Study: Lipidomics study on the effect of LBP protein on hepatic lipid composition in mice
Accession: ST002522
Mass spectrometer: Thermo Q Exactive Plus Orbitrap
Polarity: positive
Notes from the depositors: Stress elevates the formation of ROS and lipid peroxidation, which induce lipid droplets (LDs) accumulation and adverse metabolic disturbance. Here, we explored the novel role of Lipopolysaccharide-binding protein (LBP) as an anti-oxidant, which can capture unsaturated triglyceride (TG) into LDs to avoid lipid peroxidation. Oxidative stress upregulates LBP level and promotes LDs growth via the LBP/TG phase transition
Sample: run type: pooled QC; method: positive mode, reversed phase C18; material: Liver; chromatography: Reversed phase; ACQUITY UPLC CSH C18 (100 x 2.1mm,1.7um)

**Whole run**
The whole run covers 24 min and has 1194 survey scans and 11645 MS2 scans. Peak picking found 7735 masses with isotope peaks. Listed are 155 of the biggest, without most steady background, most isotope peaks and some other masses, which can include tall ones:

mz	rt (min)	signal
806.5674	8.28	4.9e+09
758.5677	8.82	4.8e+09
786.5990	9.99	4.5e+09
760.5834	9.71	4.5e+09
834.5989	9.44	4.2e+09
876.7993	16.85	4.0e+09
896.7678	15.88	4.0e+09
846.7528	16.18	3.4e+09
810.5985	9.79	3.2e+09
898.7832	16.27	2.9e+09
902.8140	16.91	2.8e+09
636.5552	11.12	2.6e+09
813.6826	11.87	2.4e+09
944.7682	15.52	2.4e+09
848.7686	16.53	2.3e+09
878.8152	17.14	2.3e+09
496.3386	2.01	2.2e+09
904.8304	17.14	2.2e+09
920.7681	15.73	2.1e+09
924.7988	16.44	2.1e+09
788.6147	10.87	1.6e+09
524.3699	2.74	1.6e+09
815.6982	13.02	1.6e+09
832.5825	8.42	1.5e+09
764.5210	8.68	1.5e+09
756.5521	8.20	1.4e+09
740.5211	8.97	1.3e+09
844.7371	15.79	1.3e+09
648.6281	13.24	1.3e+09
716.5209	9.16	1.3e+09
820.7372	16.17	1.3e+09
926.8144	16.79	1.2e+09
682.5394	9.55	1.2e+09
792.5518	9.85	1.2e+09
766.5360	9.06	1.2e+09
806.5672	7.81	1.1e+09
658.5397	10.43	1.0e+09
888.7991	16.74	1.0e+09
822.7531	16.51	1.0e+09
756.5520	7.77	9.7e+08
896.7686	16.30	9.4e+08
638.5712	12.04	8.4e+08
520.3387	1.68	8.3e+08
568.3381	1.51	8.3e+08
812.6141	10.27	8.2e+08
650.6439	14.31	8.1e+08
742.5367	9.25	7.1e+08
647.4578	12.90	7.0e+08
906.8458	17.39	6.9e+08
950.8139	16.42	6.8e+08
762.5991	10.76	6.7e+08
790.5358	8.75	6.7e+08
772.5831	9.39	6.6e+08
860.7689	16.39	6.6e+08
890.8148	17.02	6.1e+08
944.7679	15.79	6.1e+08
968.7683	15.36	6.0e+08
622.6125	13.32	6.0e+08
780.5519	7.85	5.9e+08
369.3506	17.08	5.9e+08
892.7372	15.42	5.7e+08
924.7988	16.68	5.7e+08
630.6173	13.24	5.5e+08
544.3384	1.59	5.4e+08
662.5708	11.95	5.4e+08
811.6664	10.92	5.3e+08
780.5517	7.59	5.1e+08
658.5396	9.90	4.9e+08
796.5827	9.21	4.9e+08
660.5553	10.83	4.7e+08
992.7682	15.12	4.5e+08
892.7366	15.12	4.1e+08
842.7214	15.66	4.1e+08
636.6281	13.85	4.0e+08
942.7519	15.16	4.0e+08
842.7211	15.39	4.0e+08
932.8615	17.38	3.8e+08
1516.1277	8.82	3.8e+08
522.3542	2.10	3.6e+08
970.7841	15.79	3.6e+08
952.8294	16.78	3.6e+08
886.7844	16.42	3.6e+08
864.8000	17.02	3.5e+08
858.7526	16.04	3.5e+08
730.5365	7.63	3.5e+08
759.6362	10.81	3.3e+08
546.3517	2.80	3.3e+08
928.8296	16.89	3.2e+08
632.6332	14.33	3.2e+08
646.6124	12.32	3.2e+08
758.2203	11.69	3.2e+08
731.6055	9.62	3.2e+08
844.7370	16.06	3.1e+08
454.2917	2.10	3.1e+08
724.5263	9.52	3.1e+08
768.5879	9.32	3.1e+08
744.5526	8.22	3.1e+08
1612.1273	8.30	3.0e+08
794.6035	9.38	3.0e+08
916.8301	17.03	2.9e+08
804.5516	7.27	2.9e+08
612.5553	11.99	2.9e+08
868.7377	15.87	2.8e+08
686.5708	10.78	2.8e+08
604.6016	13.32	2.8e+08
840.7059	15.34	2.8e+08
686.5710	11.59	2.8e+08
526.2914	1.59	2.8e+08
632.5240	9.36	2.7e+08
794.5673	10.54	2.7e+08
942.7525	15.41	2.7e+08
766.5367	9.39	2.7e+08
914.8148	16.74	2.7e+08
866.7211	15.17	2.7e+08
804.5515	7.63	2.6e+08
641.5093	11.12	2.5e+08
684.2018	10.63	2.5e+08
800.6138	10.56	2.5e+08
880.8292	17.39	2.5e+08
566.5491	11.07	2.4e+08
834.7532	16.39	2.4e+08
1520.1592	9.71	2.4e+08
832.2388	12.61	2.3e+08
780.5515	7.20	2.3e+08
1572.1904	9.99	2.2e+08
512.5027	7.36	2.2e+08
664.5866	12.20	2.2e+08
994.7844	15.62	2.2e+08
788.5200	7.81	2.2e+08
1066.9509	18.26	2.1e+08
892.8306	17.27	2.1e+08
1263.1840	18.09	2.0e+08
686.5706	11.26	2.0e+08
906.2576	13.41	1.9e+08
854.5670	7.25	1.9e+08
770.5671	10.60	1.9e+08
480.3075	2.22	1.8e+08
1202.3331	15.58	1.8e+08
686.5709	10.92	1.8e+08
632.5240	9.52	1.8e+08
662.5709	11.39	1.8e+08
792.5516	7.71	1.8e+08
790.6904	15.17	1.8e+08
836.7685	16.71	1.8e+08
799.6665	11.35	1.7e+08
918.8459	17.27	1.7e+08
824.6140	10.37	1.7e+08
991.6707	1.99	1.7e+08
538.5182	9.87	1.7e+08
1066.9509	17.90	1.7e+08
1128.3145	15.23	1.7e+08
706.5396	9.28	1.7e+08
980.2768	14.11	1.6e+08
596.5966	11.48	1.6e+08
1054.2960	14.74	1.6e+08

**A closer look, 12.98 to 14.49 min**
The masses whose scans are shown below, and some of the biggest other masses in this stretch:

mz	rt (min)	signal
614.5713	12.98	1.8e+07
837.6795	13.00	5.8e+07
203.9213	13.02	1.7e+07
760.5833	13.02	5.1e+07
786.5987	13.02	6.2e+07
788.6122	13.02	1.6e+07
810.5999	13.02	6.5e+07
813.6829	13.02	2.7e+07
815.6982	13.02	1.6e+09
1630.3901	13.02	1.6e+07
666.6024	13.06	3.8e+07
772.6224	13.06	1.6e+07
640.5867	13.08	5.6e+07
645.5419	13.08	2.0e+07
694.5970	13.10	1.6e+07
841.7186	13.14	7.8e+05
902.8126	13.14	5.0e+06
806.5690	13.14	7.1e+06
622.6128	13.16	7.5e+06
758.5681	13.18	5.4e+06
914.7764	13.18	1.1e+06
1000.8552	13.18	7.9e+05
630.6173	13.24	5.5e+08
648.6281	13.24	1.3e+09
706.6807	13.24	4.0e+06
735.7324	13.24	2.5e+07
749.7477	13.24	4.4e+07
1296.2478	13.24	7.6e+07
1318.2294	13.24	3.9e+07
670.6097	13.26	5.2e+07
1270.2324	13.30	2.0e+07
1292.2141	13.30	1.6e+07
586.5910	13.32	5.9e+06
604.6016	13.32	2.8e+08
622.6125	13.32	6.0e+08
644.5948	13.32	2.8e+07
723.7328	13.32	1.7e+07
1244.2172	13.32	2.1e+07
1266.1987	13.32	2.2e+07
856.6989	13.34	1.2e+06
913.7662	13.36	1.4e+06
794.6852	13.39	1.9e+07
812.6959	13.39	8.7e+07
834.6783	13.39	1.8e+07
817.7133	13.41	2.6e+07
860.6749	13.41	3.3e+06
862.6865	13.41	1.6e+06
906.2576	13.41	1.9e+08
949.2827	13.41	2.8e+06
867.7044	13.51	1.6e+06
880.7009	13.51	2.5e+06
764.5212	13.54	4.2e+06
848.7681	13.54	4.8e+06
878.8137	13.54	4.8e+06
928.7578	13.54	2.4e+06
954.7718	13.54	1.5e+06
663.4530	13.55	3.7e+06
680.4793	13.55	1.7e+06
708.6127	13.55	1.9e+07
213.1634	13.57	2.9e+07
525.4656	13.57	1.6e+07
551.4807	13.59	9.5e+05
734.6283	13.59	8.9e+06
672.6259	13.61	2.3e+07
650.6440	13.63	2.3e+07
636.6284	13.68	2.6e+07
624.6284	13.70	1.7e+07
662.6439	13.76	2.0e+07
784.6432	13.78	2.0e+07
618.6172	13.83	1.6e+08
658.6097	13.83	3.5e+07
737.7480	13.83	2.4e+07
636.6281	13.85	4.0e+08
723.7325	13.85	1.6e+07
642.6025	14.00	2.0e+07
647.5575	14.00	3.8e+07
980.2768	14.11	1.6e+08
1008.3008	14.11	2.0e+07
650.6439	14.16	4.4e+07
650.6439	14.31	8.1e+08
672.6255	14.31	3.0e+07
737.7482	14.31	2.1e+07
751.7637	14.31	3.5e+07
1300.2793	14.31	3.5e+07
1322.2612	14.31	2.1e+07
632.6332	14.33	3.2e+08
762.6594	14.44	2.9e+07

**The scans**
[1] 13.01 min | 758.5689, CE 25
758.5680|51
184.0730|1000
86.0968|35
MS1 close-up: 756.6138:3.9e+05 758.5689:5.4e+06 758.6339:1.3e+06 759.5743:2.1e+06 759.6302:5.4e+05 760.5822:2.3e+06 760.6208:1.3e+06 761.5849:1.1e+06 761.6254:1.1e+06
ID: Level 3: PC 34:2 | C42H80NO8P | [M+H]+.
Peaks:
758.5680 = C42H81NO8P+ precursor
184.0730 = C5H15NO4P+

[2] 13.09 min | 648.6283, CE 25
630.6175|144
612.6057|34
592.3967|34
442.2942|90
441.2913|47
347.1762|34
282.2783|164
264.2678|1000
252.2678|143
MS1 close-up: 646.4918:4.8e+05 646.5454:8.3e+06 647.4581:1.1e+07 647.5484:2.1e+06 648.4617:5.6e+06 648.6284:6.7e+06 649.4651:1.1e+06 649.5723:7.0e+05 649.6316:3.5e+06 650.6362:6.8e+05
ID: [M+H]+ of Cer 18:1;O2/24:1, C42H81NO3 (rule-based lipid annotation).
Peaks:
630.6175 = C42H80NO2+ (H2O lost)

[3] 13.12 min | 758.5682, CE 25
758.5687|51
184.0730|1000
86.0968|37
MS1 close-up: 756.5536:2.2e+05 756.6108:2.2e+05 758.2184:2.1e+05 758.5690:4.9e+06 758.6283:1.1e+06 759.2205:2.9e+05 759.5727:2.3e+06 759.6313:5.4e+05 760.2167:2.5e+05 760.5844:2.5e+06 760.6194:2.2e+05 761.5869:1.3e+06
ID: Lipid: PC 34:2 (C42H80NO8P, [M+H]+).
Peaks:
758.5687 = C42H81NO8P+ precursor
184.0730 = C5H15NO4P+

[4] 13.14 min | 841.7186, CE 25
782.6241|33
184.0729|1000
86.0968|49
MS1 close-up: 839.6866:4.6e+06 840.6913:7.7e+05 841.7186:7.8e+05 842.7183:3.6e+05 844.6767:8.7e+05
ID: Lipid SM 44:2;O2 (C49H97N2O6P, [M+H]+); chains and positions are not fixed.
Peaks:
184.0729 = C5H15NO4P+
86.0968 = C5H12N+

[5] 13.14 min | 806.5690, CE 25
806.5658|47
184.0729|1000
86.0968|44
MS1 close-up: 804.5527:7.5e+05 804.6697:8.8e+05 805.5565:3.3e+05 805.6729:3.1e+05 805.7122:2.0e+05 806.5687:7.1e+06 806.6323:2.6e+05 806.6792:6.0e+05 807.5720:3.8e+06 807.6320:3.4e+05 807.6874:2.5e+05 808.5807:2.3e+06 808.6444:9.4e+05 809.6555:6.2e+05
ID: Lipid PC 38:6 (C46H80NO8P, [M+H]+); chains and positions are not fixed.
Peaks:
806.5658 = C46H81NO8P+ precursor
184.0729 = C5H15NO4P+
86.0968 = C5H12N+

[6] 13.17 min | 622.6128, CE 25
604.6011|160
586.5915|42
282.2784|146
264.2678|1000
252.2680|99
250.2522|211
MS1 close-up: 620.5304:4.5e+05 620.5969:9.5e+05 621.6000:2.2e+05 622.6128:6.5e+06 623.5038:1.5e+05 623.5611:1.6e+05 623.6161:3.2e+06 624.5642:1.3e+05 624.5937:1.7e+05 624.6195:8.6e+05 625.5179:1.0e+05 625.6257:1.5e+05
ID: [M+H]+ of Cer 18:1;O2/22:0, C40H79NO3 (rule-based lipid annotation). Double-bond positions are not determined.
Peaks:
604.6011 = C40H78NO2+ (H2O lost)
586.5915 = C40H76NO+ (2 H2O lost)
282.2784 = C18H36NO+
264.2678 = C18H34N+
252.2680 = C17H34N+

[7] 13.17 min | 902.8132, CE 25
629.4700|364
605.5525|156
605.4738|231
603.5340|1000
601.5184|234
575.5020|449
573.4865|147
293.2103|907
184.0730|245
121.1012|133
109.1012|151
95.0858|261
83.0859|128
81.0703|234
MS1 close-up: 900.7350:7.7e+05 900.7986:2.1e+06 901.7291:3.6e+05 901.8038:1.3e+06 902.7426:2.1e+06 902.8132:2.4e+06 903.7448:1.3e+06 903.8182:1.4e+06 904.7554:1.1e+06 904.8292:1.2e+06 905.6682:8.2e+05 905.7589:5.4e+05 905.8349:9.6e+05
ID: [M+NH4]+ of TG 54:3, C57H104O6 (rule-based lipid annotation).
Peaks:
605.5525 = C39H73O4+
603.5340 = C39H71O4+
601.5184 = C39H69O4+
575.5020 = C37H67O4+
573.4865 = C37H65O4+
293.2103 = C18H29O3+
121.1012 = C9H13+
109.1012 = C8H13+
95.0858 = C7H11+
83.0859 = C6H11+
81.0703 = C6H9+

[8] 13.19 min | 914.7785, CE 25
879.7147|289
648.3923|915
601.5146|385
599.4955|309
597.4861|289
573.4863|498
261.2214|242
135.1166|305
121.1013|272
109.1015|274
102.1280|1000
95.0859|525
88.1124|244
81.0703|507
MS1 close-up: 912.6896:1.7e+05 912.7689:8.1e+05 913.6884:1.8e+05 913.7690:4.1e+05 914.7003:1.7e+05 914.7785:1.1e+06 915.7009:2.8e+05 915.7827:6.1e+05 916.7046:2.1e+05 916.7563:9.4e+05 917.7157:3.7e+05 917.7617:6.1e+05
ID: Tentative composition C57H104NO7+. This spectrum alone may not be enough to confirm it.
Peaks:
597.4861 = C39H65O4+
573.4863 = C37H65O4+
261.2214 = C18H29O+
135.1166 = C10H15+
121.1013 = C9H13+
109.1015 = C8H13+
95.0859 = C7H11+
81.0703 = C6H9+

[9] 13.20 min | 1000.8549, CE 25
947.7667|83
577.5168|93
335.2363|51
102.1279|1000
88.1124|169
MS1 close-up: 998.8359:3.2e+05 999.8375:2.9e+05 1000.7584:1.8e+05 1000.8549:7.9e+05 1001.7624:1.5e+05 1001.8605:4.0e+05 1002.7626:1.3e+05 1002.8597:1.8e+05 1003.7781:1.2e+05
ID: By mass alone: 102.1279 C6H16N+, 88.1124 C5H14N+.

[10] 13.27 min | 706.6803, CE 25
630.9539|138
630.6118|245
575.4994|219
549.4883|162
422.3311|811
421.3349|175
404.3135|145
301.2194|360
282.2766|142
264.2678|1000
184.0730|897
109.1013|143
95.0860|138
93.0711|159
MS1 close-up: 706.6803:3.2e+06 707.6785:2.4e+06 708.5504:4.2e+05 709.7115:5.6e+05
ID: By mass alone: 109.1013 C8H13+, 95.0860 C7H11+.

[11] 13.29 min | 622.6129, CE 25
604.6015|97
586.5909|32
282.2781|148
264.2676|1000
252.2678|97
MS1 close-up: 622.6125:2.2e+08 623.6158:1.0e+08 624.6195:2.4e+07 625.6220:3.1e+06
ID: The fragments point to ceramide: Cer 18:1;O2/22:0, C40H79NO3, [M+H]+.
Peaks:
604.6015 = C40H78NO2+ (H2O lost)

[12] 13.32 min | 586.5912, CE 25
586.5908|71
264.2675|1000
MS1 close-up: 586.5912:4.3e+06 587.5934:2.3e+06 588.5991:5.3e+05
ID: Comes out with scan 11, and the two masses fit one molecule, C40H79NO3, as [M+H]+ there and [M+H-2H2O]+ here. The ion is then C40H76NO+.

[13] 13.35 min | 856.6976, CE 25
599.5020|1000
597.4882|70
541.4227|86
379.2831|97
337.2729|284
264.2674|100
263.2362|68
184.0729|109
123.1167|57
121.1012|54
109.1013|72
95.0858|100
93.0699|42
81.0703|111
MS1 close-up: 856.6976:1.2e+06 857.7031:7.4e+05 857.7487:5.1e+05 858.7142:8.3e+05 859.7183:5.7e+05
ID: By mass alone: 123.1167 C9H15+, 121.1012 C9H13+, 109.1013 C8H13+, 95.0858 C7H11+, 81.0703 C6H9+.

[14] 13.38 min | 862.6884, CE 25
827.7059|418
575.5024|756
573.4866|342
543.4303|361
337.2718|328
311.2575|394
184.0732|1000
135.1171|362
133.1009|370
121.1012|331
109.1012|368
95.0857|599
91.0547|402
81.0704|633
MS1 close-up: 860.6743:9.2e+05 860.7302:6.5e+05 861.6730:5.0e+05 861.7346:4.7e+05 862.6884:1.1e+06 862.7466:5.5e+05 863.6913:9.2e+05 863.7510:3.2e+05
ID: By mass alone: 135.1171 C10H15+, 133.1009 C10H13+, 121.1012 C9H13+, 109.1012 C8H13+, 95.0857 C7H11+, 91.0547 C7H7+, 81.0704 C6H9+. Possible markers: 91.0547 (benzyl or tropylium).

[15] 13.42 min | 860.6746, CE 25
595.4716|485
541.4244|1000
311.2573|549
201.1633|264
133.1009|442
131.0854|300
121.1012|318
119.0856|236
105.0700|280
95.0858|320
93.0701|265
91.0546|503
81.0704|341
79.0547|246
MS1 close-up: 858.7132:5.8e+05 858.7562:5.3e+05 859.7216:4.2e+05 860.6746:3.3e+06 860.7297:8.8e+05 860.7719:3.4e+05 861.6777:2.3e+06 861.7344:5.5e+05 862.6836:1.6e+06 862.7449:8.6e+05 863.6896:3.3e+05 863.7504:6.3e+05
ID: Ion formula C55H90NO6+; adduct and structure open.
Peaks:
595.4716 = C39H63O4+
541.4244 = C35H57O4+
311.2573 = C19H35O3+
201.1633 = C15H21+
133.1009 = C10H13+
131.0854 = C10H11+
121.1012 = C9H13+
119.0856 = C9H11+
105.0700 = C8H9+
95.0858 = C7H11+
93.0701 = C7H9+
91.0546 = C7H7+
81.0704 = C6H9+
79.0547 = C6H7+

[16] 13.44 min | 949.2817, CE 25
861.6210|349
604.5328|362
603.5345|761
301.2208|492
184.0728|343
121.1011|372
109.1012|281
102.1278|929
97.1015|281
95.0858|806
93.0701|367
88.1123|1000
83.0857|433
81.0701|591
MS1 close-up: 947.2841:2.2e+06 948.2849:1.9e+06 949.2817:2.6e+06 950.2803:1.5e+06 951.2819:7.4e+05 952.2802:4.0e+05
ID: By mass alone: 121.1011 C9H13+, 109.1012 C8H13+, 102.1278 C6H16N+, 97.1015 C7H13+, 95.0858 C7H11+, 93.0701 C7H9+, 88.1123 C5H14N+, 83.0857 C6H11+, 81.0701 C6H9+.

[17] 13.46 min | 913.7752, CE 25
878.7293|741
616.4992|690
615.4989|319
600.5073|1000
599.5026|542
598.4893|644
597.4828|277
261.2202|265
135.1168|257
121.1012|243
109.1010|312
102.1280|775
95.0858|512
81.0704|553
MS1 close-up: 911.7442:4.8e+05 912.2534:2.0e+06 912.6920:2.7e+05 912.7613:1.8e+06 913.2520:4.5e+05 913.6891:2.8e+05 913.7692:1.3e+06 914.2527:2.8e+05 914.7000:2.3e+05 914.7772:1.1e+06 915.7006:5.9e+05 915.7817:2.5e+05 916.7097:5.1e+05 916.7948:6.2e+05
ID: By mass alone: 135.1168 C10H15+, 121.1012 C9H13+, 109.1010 C8H13+, 102.1280 C6H16N+, 95.0858 C7H11+, 81.0704 C6H9+.

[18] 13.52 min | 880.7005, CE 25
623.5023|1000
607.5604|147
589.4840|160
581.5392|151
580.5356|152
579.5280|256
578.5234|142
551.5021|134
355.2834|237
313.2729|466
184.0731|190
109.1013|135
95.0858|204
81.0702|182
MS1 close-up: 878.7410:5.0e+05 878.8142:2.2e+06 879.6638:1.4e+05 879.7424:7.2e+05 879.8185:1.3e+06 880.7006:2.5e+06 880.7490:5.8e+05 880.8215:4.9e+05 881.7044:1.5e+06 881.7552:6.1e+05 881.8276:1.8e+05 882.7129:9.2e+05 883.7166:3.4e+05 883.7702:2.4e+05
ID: By mass alone: 109.1013 C8H13+, 95.0858 C7H11+, 81.0702 C6H9+.

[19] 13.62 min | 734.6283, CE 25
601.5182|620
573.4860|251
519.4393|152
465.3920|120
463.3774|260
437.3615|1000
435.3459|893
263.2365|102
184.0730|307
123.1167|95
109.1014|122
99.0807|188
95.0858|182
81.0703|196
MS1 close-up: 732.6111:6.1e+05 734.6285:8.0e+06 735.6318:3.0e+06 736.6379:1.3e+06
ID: [M+NH4]+ of TG 42:3, C45H80O6 (rule-based lipid annotation).
Peaks:
601.5182 = C39H69O4+ (C6H15NO2 lost)
463.3774 = C29H51O4+
437.3615 = C27H49O4+
435.3459 = C27H47O4+
263.2365 = C18H31O+
123.1167 = C9H15+
109.1014 = C8H13+
99.0807 = C6H11O+
95.0858 = C7H11+
81.0703 = C6H9+

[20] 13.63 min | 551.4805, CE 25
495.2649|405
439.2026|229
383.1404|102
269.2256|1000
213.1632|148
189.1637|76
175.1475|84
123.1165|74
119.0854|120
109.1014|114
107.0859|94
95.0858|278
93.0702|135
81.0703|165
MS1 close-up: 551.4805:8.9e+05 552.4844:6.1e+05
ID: Tentative composition C38H63O2+.

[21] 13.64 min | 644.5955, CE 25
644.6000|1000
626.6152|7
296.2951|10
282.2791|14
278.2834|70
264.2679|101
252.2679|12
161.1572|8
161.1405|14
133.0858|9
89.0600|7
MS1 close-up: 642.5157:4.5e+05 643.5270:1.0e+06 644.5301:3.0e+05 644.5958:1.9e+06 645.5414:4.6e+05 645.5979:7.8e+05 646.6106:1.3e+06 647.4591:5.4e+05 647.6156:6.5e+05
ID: This mass peaks at the same time as that of scan 11, and together they fit one molecule, C40H79NO3, as [M+H]+ there and [M+Na]+ here. Tentatively the lipid Cer 40:1;O2 (C40H79NO3, [M+Na]+). This scan alone may not settle the call.
Peaks:
644.6000 = C40H79NNaO3+ precursor
296.2951 = C19H38NO+
282.2791 = C18H36NO+
264.2679 = C18H34N+
252.2679 = C17H34N+

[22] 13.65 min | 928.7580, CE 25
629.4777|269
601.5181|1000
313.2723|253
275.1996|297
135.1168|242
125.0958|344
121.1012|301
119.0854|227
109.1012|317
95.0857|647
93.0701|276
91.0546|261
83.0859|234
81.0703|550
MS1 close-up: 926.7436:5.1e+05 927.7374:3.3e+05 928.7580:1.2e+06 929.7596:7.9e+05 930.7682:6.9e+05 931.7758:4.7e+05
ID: C57H102NO8+; most likely C57H98O8 as [M+NH4]+. No structure assigned. Likely class: Glycerolipids.
Peaks:
629.4777 = C39H65O6+
601.5181 = C39H69O4+
135.1168 = C10H15+
125.0958 = C8H13O+
121.1012 = C9H13+
119.0854 = C9H11+
109.1012 = C8H13+
95.0857 = C7H11+
93.0701 = C7H9+
91.0546 = C7H7+
83.0859 = C6H11+
81.0703 = C6H9+

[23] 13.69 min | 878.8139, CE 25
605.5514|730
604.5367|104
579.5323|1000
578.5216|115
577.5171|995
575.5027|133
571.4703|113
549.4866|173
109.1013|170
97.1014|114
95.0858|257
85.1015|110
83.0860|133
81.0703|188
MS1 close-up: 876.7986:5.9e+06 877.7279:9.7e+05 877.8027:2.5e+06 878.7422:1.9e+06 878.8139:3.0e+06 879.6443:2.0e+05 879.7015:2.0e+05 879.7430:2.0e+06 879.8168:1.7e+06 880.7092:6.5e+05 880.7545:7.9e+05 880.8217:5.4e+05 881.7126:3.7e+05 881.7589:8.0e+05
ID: Level 3: TG 52:1 | C55H104O6 | [M+NH4]+.
Peaks:
605.5514 = C39H73O4+
549.4866 = C35H65O4+
109.1013 = C8H13+
97.1014 = C7H13+
95.0858 = C7H11+
85.1015 = C6H13+
83.0860 = C6H11+
81.0703 = C6H9+

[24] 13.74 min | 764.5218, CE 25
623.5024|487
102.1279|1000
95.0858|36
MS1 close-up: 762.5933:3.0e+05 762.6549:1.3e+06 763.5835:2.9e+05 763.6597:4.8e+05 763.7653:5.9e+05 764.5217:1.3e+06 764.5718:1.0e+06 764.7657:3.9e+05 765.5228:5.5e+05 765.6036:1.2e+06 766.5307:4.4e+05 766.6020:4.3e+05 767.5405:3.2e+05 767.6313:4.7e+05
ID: C43H75NO8P+; most likely C43H74NO8P as [M+H]+. No structure assigned. Likely class: Glycerophospholipids.
Peaks:
102.1279 = C6H16N+

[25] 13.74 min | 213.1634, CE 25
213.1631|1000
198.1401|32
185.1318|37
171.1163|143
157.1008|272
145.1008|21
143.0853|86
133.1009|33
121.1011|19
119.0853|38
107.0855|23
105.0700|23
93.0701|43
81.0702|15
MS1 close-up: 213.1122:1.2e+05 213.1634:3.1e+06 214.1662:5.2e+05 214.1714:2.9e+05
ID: Ion formula C16H21+; adduct and structure open.
Peaks:
213.1631 = C16H21+ precursor
198.1401 = C15H18+•
171.1163 = C13H15+ (C3H6 lost)
157.1008 = C12H13+ (C4H8 lost)
145.1008 = C11H13+ (C5H8 lost)
143.0853 = C11H11+ (C5H10 lost)
133.1009 = C10H13+ (C6H8 lost)
121.1011 = C9H13+ (C7H8 lost)
119.0853 = C9H11+ (C7H10 lost)
107.0855 = C8H11+ (C8H10 lost)
105.0700 = C8H9+ (C8H12 lost)
93.0701 = C7H9+ (C9H12 lost)
81.0702 = C6H9+ (C10H12 lost)

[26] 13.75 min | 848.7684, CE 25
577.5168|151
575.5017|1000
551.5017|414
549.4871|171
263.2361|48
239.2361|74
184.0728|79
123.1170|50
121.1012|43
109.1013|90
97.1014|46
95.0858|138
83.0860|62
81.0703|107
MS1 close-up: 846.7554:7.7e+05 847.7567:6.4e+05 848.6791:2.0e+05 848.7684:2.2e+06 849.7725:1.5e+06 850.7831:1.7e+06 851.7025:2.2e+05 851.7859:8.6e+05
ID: [M+NH4]+ of TG 50:2, C53H98O6 (rule-based lipid annotation).
Peaks:
549.4871 = C35H65O4+
123.1170 = C9H15+
121.1012 = C9H13+
109.1013 = C8H13+
97.1014 = C7H13+
95.0858 = C7H11+
83.0860 = C6H11+
81.0703 = C6H9+

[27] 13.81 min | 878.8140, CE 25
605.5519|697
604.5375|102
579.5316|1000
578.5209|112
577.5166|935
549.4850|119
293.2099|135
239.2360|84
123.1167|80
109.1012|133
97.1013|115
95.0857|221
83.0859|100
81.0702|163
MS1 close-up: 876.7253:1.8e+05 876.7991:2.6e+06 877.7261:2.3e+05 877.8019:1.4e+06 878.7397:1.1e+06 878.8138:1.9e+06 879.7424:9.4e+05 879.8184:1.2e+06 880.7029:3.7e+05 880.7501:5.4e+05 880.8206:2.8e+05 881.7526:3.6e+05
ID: triacylglycerol; TG 52:1; C55H104O6; [M+NH4]+.
Peaks:
605.5519 = C39H73O4+
123.1167 = C9H15+
109.1012 = C8H13+
97.1013 = C7H13+
95.0857 = C7H11+
83.0859 = C6H11+
81.0702 = C6H9+

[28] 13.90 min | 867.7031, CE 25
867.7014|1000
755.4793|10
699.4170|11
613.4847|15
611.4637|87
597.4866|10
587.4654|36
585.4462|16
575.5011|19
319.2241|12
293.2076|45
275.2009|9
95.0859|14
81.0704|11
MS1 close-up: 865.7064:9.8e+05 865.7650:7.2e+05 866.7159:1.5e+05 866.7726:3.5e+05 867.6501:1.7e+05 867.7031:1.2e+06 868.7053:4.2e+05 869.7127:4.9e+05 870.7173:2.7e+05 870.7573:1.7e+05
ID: Tentative composition C53H96NaO7+.
Peaks:
867.7014 = C53H96NaO7+ precursor
613.4847 = C39H65O5+
611.4637 = C37H64NaO5+
575.5011 = C35H68NaO4+
319.2241 = C18H32NaO3+
275.2009 = C18H27O2+
95.0859 = C7H11+
81.0704 = C6H9+

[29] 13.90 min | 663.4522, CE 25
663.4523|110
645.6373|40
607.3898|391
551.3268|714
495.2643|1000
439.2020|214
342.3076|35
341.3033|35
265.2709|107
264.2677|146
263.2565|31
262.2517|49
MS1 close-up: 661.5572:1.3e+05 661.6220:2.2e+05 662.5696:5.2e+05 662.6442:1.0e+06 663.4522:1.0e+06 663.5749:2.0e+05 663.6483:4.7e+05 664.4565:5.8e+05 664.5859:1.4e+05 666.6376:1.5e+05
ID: Tentatively Tris(2,4-di-tert-butylphenyl)phosphate, CC(C)(C)c1ccc(OP(=O)(Oc2ccc(C(C)(C)C)cc2C(C)(C)C)Oc2ccc(C(C)(C)C)cc2C(C)(C)C)c(C(C)(C)C)c1 (C42H63O4P, [M+H]+).

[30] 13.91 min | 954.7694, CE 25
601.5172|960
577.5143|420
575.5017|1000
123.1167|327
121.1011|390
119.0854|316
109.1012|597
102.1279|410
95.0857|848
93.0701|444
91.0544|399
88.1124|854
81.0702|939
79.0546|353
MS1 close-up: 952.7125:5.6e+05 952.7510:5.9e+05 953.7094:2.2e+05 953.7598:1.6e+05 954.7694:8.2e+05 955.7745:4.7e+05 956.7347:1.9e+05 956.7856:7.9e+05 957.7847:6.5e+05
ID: Tentative composition C59H104NO8+. This scan alone may not settle the call.
Peaks:
123.1167 = C9H15+
121.1011 = C9H13+
119.0854 = C9H11+
109.1012 = C8H13+
95.0857 = C7H11+
93.0701 = C7H9+
91.0544 = C7H7+
81.0702 = C6H9+
79.0546 = C6H7+

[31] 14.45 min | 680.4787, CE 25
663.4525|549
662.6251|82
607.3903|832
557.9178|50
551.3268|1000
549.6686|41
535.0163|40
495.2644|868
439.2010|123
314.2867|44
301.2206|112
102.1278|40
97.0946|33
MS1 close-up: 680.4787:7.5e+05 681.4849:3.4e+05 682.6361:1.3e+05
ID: Ion formula C42H67NO4P+; adduct and structure open.

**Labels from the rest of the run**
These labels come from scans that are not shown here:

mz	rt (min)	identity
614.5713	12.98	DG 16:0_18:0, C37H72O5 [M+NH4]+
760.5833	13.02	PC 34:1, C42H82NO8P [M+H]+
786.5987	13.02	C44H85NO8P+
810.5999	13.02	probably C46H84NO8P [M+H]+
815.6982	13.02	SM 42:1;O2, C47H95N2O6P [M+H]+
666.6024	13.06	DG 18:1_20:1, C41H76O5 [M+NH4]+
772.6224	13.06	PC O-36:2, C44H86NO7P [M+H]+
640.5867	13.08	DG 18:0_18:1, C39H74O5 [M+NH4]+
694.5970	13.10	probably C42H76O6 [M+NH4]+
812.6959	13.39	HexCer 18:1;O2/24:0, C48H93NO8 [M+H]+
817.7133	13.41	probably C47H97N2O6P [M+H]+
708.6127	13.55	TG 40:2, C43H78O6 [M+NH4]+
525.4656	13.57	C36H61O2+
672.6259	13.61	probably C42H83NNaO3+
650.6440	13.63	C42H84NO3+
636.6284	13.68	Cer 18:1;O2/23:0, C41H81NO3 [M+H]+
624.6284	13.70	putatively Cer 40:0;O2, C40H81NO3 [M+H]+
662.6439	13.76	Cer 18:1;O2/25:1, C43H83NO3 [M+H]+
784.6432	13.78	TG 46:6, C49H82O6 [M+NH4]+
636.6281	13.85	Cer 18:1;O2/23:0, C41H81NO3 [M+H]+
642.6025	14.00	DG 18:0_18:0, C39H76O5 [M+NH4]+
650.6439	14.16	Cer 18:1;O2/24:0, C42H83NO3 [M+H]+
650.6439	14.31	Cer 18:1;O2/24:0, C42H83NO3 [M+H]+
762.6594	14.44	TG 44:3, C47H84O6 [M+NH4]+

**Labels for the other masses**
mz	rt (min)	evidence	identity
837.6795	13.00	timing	probably [M+Na]+ of the molecule that gives 815.6982 (SM 42:1;O2)
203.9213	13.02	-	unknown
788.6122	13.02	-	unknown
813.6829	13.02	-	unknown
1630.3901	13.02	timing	probably [2M+H]+ of the molecule that gives 815.6982 (SM 42:1;O2)
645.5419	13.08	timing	probably [M+Na]+ of the molecule that gives 640.5867 (DG 18:0_18:1)
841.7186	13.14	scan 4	SM 44:2;O2, C49H97N2O6P [M+H]+
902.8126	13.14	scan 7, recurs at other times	TG 54:3, C57H104O6 [M+NH4]+ (perhaps background, or a peak's tail)
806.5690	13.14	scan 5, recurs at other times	PC 38:6, C46H80NO8P [M+H]+ (perhaps background, or a peak's tail)
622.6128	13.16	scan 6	Cer 18:1;O2/22:0, C40H79NO3 [M+H]+
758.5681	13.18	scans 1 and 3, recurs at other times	PC 34:2, C42H80NO8P [M+H]+ (perhaps background, or a peak's tail)
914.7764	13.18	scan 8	tentatively C57H104NO7+
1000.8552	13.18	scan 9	unknown
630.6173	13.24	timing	probably [M+H-H2O]+ of the molecule that gives 648.6281 (Cer 18:1;O2/24:1)
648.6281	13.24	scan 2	Cer 18:1;O2/24:1, C42H81NO3 [M+H]+
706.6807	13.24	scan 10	unknown
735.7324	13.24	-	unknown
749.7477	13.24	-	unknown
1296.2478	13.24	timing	probably [2M+H]+ of the molecule that gives 648.6281 (Cer 18:1;O2/24:1)
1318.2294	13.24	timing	probably [2M+Na]+ of the molecule that gives 648.6281 (Cer 18:1;O2/24:1)
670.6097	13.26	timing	probably [M+Na]+ of the molecule that gives 648.6281 (Cer 18:1;O2/24:1)
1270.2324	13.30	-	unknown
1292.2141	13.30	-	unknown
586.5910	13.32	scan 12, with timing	probably [M+H-2H2O]+ of the molecule that gives 622.6125 (Cer 18:1;O2/22:0)
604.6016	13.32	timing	probably [M+H-H2O]+ of the molecule that gives 622.6125 (Cer 18:1;O2/22:0)
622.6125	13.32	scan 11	Cer 18:1;O2/22:0, C40H79NO3 [M+H]+
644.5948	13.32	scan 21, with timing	probably [M+Na]+ of the molecule that gives 622.6125 (Cer 18:1;O2/22:0)
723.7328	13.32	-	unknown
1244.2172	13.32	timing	probably [2M+H]+ of the molecule that gives 622.6125 (Cer 18:1;O2/22:0)
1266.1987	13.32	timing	probably [2M+Na]+ of the molecule that gives 622.6125 (Cer 18:1;O2/22:0)
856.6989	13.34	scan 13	unknown
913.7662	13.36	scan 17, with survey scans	probably an isotope peak of 912.7637
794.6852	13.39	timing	probably [M+H-H2O]+ of the molecule that gives 812.6959 (HexCer 18:1;O2/24:0)
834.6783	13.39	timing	probably [M+Na]+ of the molecule that gives 812.6959 (HexCer 18:1;O2/24:0)
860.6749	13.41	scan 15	C55H90NO6+
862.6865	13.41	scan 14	unknown
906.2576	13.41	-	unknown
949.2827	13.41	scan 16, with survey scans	probably an isotope peak of 947.2839
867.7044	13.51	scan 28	tentatively C53H96NaO7+
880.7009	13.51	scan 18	unknown
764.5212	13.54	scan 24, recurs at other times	probably C43H74NO8P [M+H]+ (perhaps background, or a peak's tail)
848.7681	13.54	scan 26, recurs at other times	TG 50:2, C53H98O6 [M+NH4]+ (perhaps background, or a peak's tail)
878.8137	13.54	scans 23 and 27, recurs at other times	TG 52:1, C55H104O6 [M+NH4]+ (perhaps background, or a peak's tail)
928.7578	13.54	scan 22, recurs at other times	probably C57H98O8 [M+NH4]+ (perhaps background, or a peak's tail)
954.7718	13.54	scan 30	tentatively C59H104NO8+
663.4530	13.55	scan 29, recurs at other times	tentatively Tris(2,4-di-tert-butylphenyl)phosphate, C42H63O4P [M+H]+, usually a lab contaminant (perhaps background, or a peak's tail)
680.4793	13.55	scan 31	probably C42H67NO4P+
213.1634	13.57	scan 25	C16H21+
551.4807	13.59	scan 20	tentatively C38H63O2+
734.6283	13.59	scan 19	TG 42:3, C45H80O6 [M+NH4]+
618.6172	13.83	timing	probably [M+H-H2O]+ of the molecule that gives 636.6281 (Cer 18:1;O2/23:0)
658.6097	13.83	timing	probably [M+Na]+ of the molecule that gives 636.6281 (Cer 18:1;O2/23:0)
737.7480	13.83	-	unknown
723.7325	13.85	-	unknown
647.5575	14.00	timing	probably [M+Na]+ of the molecule that gives 642.6025 (DG 18:0_18:0)
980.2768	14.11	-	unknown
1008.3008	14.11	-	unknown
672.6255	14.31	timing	probably [M+Na]+ of the molecule that gives 650.6439 (Cer 18:1;O2/24:0)
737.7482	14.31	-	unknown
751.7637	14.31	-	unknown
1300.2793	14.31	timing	probably [2M+H]+ of the molecule that gives 650.6439 (Cer 18:1;O2/24:0)
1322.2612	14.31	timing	probably [2M+Na]+ of the molecule that gives 650.6439 (Cer 18:1;O2/24:0)
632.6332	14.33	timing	probably [M+H-H2O]+ of the molecule that gives 650.6439 (Cer 18:1;O2/24:0)

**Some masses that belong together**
- At 13.02 min, 3 masses probably come from one molecule, SM 42:1;O2 (C47H95N2O6P): 815.6982 [M+H]+, 837.6795 [M+Na]+ and 1630.3901 [2M+H]+.
- At 13.08 min, 2 masses probably come from one molecule, DG 18:0_18:1 (C39H74O5): 640.5867 [M+NH4]+ and 645.5419 [M+Na]+.
- At 13.24 min, 5 masses probably come from one molecule, Cer 18:1;O2/24:1 (C42H81NO3): 648.6281 [M+H]+, 670.6097 [M+Na]+, 630.6173 [M+H-H2O]+, 1296.2478 [2M+H]+ and 1318.2294 [2M+Na]+.
- At 13.32 min, 6 masses probably come from one molecule, Cer 18:1;O2/22:0 (C40H79NO3): 622.6125 [M+H]+, 644.5948 [M+Na]+, 604.6016 [M+H-H2O]+, 586.5910 [M+H-2H2O]+, 1244.2172 [2M+H]+ and 1266.1987 [2M+Na]+.
- At 13.39 min, 3 masses probably come from one molecule, HexCer 18:1;O2/24:0 (C48H93NO8): 812.6959 [M+H]+, 834.6783 [M+Na]+ and 794.6852 [M+H-H2O]+.
- At 13.85 min, 3 masses probably come from one molecule, Cer 18:1;O2/23:0 (C41H81NO3): 636.6281 [M+H]+, 658.6097 [M+Na]+ and 618.6172 [M+H-H2O]+.
- At 14.00 min, 2 masses probably come from one molecule, DG 18:0_18:0 (C39H76O5): 642.6025 [M+NH4]+ and 647.5575 [M+Na]+.
- At 14.31 min, 5 masses probably come from one molecule, Cer 18:1;O2/24:0 (C42H83NO3): 650.6439 [M+H]+, 672.6255 [M+Na]+, 632.6332 [M+H-H2O]+, 1300.2793 [2M+H]+ and 1322.2612 [2M+Na]+.